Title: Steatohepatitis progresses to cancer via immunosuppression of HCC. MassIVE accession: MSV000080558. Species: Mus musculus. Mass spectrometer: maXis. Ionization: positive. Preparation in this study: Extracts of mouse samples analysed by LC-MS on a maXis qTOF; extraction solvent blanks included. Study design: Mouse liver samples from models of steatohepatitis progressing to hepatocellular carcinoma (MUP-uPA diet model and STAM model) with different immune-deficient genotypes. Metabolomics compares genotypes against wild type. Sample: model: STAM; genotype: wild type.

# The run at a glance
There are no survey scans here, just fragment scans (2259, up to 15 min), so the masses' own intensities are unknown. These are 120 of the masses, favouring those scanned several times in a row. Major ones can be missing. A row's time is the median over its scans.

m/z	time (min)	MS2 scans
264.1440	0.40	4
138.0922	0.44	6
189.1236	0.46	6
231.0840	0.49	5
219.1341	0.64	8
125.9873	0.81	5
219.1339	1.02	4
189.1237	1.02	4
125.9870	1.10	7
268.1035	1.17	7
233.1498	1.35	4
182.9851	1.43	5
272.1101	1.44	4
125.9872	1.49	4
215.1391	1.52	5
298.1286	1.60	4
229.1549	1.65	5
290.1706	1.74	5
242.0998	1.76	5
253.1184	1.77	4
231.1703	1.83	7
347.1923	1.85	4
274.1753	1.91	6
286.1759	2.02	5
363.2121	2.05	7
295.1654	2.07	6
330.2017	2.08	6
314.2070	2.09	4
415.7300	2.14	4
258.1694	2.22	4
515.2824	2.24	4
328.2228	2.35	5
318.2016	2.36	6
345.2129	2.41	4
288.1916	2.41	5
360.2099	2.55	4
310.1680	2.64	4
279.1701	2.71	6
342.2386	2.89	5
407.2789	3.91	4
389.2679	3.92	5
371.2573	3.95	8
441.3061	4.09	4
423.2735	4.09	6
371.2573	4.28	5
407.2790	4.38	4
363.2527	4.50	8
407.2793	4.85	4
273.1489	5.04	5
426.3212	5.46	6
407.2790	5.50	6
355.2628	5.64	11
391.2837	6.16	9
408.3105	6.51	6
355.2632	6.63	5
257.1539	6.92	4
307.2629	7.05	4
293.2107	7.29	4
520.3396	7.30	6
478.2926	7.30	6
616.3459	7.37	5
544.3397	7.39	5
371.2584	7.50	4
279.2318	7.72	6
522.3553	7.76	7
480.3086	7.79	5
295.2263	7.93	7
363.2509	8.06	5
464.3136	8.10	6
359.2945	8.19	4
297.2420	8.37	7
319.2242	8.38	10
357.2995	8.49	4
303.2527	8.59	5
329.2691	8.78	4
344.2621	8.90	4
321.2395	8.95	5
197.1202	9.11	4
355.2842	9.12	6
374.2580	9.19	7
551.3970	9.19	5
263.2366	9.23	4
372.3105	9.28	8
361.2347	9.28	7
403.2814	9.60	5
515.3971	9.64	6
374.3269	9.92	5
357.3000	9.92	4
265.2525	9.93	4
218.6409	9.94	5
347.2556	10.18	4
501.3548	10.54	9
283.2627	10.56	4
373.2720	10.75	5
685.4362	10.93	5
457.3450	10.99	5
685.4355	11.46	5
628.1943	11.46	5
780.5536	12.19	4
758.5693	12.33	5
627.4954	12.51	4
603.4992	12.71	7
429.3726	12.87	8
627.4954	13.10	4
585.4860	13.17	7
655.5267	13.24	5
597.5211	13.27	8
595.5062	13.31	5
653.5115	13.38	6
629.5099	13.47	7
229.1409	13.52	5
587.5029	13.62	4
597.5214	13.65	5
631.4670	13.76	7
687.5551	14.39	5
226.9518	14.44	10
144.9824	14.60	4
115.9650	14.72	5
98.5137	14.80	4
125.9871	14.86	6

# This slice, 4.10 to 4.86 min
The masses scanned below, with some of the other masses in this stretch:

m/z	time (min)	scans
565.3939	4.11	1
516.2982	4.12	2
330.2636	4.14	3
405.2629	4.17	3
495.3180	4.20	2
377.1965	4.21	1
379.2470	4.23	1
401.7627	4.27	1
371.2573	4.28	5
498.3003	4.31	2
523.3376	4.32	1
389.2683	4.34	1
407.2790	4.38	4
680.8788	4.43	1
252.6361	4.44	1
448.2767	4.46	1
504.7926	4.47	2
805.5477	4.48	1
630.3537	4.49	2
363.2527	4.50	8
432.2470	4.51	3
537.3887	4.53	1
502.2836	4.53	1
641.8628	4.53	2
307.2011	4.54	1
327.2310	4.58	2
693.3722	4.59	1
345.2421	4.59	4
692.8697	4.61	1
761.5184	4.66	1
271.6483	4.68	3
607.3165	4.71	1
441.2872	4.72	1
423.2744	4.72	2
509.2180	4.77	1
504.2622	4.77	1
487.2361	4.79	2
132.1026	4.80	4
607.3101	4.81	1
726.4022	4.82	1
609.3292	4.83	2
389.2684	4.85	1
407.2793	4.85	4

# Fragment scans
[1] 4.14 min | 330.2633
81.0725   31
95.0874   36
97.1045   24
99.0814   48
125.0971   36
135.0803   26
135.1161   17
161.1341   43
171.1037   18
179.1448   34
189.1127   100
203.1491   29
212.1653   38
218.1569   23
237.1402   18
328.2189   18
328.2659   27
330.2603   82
Fragments with one fitting formula: 125.0971 C8H13O+, 99.0814 C6H11O+.

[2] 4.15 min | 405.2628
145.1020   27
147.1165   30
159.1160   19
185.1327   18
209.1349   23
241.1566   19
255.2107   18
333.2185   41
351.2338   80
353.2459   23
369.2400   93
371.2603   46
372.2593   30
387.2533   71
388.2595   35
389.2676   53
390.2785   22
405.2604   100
Precursor loses H2O to 387.2533, 3 H2O to 351.2338. Fragments with one fitting formula: 145.1020 C11H13+.

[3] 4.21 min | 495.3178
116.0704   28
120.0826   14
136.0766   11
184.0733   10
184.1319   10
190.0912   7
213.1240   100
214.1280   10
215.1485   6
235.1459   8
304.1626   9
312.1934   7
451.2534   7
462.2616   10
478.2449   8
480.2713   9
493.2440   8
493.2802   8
Fragments with one fitting formula: 136.0766 C8H10NO+, 116.0704 C5H10NO2+.

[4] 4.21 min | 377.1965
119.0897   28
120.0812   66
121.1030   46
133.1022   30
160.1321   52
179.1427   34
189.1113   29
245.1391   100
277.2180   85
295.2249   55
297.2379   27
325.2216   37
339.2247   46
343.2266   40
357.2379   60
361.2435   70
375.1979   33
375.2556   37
Fragments with one fitting formula: 133.1022 C10H13+, 120.0812 C8H10N+.

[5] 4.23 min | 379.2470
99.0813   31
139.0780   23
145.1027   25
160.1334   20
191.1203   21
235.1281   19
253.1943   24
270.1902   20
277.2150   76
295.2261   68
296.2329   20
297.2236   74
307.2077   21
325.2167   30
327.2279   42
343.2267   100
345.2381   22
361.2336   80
Precursor loses 2 H2O to 343.2267, 3 H2O to 325.2167. Fragments with one fitting formula: 99.0813 C6H11O+.

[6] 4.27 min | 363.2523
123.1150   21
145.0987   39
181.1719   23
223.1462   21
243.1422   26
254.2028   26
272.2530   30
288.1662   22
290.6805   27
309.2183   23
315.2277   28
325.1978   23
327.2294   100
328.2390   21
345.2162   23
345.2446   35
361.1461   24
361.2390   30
Unknown.

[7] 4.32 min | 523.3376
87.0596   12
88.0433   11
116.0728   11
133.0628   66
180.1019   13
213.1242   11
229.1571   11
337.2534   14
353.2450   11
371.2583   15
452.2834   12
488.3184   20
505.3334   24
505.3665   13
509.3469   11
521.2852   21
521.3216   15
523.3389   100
Ion formula probably C28H47N2O7+.

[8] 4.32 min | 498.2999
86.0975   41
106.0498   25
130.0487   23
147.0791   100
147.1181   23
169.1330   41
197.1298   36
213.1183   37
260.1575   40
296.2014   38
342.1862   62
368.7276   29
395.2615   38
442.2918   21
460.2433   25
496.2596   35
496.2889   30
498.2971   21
Fragments with one fitting formula: 147.1181 C11H15+, 106.0498 C3H8NO3+, 86.0975 C5H12N+.

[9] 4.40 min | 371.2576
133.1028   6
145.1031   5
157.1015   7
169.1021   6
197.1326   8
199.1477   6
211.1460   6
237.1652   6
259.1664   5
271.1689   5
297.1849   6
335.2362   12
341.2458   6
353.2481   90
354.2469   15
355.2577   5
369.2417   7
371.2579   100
The ion is C24H35O3+.
Assigned peaks: 157.1015 = C12H13+; 169.1021 = C13H13+; 197.1326 = C15H17+; 237.1652 = C18H21+; 297.1849 = C20H25O2+ (loss of C4H10O); 353.2481 = C24H33O2+ (loss of H2O); 371.2579 = precursor

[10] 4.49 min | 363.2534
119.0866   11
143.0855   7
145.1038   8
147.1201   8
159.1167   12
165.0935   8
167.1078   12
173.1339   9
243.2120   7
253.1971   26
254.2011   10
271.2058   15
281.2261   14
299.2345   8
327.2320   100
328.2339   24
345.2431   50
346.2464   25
The ion is C22H35O4+. Likely class: Steroids and steroid derivatives.
Assigned peaks: 119.0866 = C9H11+; 143.0855 = C11H11+; 159.1167 = C12H15+; 167.1078 = C10H15O2+; 173.1339 = C13H17+; 243.2120 = C18H27+; 253.1971 = C19H25+; 271.2058 = C19H27O+ (loss of C3H8O3); 327.2320 = C22H31O2+ (loss of 2 H2O); 345.2431 = C22H33O3+ (loss of H2O)

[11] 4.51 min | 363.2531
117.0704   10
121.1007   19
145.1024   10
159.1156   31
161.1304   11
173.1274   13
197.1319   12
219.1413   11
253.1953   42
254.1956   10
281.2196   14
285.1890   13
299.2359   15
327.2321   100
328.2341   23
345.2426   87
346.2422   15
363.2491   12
The ion is C22H35O4+. Likely class: Steroids and steroid derivatives.
Assigned peaks: 117.0704 = C9H9+; 121.1007 = C9H13+; 145.1024 = C11H13+; 253.1953 = C19H25+; 327.2321 = C22H31O2+ (loss of 2 H2O); 345.2426 = C22H33O3+ (loss of H2O)
Ranked candidates for C22H34O4 [M+H]+: 0.06 CC12CCC(O)CC1=CCC1C2CCC2(C)C1CCC2(O)CCC(=O)O; 0.04 CC12CCC(O)CC1=CCC1C2CCC2(C)C(C(O)CC(=O)O)CCC12; 0.90 other

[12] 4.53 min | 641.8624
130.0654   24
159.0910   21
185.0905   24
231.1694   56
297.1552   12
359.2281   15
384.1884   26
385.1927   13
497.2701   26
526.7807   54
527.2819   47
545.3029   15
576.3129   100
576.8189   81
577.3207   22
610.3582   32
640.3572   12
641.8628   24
Fragments with one fitting formula: 130.0654 C9H8N+.

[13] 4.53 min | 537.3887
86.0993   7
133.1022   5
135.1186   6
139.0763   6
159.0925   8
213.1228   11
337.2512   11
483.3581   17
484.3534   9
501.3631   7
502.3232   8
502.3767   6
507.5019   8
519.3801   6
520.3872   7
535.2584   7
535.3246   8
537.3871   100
Precursor loses H2O to 519.3801, 3 H2O to 483.3581. Fragments with one fitting formula: 159.0925 C10H11N2+, 139.0763 C8H11O2+, 133.1022 C10H13+.

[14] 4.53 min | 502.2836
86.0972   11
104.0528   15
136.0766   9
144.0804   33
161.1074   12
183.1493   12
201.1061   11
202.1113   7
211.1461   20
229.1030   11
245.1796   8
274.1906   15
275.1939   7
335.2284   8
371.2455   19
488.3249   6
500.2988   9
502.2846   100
Ion formula probably C26H40N5O3S+.
Assigned peaks: 86.0972 = C5H12N+; 104.0528 = C4H10NS+; 136.0766 = C8H10NO+; 144.0804 = C10H10N+; 161.1074 = C10H13N2+; 183.1493 = C10H19N2O+; 201.1061 = C9H17N2OS+; 202.1113 = C12H14N2O+•; 229.1030 = C18H13+; 245.1796 = C11H25N4S+; 335.2284 = C18H31N4S+; 371.2455 = C21H31N4O2+; 502.2846 = precursor
Ranked candidates for C26H39N5O3S [M+H]+: 0.11 CCC(C)C(NC(=O)C1CCCN1C(=O)C(N)CCSC)C(=O)NCCc1c[nH]c2ccccc12 (in silico); 0.89 other

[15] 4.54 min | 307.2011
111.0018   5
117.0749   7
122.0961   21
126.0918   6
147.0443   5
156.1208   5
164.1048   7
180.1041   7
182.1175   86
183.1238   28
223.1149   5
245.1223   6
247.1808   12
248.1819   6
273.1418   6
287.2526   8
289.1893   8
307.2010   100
Ion formula probably C17H27N2O3+. This scan alone may not settle the call.
Assigned peaks: 122.0961 = C8H12N+; 126.0918 = C7H12NO+; 147.0443 = C9H7O2+; 182.1175 = C10H16NO2+; 247.1808 = C15H23N2O+ (loss of C2H4O2); 307.2010 = precursor

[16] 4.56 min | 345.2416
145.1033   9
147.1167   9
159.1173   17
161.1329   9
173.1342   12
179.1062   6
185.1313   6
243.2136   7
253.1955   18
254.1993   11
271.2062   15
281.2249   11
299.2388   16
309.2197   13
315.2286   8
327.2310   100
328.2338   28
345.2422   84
The ion is C22H33O3+. This scan alone may not settle the call.

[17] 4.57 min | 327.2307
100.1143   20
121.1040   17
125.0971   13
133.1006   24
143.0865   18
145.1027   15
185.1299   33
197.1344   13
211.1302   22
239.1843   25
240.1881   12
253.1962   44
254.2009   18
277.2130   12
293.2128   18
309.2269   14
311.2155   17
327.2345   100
The ion is C22H31O2+. This scan alone may not settle the call.

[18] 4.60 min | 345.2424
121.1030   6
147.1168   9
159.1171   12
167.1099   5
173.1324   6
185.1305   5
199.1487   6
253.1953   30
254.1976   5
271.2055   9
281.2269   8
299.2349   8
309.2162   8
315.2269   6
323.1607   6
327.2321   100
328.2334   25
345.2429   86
The ion is C22H33O3+.
Assigned peaks: 147.1168 = C11H15+; 159.1171 = C12H15+; 173.1324 = C13H17+; 199.1487 = C15H19+; 253.1953 = C19H25+ (loss of C3H8O3); 271.2055 = C19H27O+ (loss of C3H6O2); 281.2269 = C21H29+ (loss of CH2O2 + H2O); 327.2321 = C22H31O2+ (loss of H2O); 345.2429 = precursor

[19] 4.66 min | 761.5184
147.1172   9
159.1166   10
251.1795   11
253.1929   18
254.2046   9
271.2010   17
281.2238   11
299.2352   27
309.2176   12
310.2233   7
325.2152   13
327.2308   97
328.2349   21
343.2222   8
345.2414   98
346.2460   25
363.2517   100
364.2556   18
Fragments with one fitting formula: 147.1172 C11H15+.

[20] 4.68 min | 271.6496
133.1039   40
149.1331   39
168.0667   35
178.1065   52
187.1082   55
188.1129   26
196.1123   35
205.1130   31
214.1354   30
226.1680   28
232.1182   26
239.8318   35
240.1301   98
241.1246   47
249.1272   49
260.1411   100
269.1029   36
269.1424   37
No confident match or formula.

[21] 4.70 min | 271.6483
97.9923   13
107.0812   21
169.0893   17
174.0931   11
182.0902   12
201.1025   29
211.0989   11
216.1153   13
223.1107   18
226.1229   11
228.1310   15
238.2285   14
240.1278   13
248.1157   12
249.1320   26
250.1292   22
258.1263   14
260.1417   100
No annotation.

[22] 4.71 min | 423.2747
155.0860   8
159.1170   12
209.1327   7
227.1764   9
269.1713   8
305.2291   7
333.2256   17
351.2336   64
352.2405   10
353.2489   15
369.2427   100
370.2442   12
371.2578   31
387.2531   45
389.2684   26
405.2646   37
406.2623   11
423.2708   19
Likely formula C24H38O6 ([M+H]+, ion C24H39O6+). Likely class: Steroids and steroid derivatives.
Assigned peaks: 155.0860 = C12H11+; 159.1170 = C12H15+; 209.1327 = C16H17+; 351.2336 = C24H31O2+; 369.2427 = C24H33O3+ (loss of 3 H2O); 387.2531 = C24H35O4+ (loss of 2 H2O); 405.2646 = C24H37O5+ (loss of H2O); 423.2708 = precursor
Ranked candidates for C24H38O6 [M+H]+: 0.20 CC(CCC(=O)O)C1CCC2C3C(O)CC4CC(O)CCC4(C)C3C(=O)C(O)C12C; 0.08 CC(CCC(=O)O)C1CCC2C3C(O)CC4CC(O)CCC4(C)C3(O)CC(=O)C12C; 0.07 CC(CCC(=O)O)C1CCC2C3C(=O)C(O)C4CC(O)CCC4(C)C3CC(O)C12C; 0.65 other

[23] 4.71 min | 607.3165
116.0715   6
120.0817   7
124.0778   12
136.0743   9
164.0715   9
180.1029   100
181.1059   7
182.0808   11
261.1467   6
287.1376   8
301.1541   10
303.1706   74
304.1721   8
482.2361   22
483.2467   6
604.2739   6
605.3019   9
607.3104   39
Fragments with one fitting formula: 120.0817 C8H10N+, 116.0715 C5H10NO2+.

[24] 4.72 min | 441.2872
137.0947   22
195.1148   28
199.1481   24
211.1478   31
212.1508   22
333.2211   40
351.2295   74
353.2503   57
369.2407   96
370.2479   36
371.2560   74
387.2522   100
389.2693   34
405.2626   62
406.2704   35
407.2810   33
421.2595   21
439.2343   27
Unassigned.

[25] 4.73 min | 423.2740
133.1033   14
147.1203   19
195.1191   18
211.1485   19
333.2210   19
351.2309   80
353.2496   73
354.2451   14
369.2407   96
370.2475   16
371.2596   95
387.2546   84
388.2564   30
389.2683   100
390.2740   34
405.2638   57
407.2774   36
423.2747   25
Likely formula C24H38O6 ([M+H]+, ion C24H39O6+).

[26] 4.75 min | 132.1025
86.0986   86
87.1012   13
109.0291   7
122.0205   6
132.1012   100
Ion formula probably C6H14NO2+. This scan alone may not settle the call.

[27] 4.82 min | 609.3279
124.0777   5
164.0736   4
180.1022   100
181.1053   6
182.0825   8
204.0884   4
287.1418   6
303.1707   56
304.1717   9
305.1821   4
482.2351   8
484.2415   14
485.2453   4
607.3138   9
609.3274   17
Likely formula C33H44N4O7 ([M+H]+, ion C33H45N4O7+). Likely class: Tetrapyrroles and derivatives.
Assigned peaks: 180.1022 = C10H14NO2+; 182.0825 = C9H12NO3+; 303.1707 = C17H23N2O3+; 482.2351 = C31H32NO4+; 609.3274 = precursor

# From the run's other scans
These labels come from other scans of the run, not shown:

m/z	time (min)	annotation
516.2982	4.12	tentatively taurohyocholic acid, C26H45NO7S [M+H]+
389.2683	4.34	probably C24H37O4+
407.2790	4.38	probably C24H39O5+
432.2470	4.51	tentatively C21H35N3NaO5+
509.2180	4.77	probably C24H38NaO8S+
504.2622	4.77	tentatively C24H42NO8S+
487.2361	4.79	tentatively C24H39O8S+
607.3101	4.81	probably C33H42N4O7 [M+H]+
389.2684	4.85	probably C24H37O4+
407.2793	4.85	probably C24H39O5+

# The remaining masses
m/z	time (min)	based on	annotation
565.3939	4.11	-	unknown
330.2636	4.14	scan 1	unknown
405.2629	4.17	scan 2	unknown
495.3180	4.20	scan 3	unknown
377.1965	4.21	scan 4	unknown
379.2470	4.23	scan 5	unknown
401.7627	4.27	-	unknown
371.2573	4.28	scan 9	C24H35O3+
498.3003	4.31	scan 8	unknown
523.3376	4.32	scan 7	tentatively C28H47N2O7+
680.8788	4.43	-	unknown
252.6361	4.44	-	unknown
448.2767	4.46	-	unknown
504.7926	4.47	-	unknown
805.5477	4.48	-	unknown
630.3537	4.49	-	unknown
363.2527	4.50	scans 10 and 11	C22H35O4+
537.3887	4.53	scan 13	unknown
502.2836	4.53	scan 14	tentatively C26H40N5O3S+
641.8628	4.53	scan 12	unknown
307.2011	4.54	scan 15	tentatively C17H27N2O3+
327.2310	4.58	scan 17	probably C22H31O2+
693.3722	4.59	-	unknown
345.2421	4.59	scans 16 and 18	probably C22H33O3+
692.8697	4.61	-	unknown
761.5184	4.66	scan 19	unknown
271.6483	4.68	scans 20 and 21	unknown
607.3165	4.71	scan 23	unknown
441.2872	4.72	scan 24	unknown
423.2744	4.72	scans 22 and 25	probably C24H38O6 [M+H]+
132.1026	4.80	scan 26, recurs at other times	tentatively C6H14NO2+ (perhaps background, or a peak's tail)
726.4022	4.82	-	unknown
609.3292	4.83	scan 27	probably C33H44N4O7 [M+H]+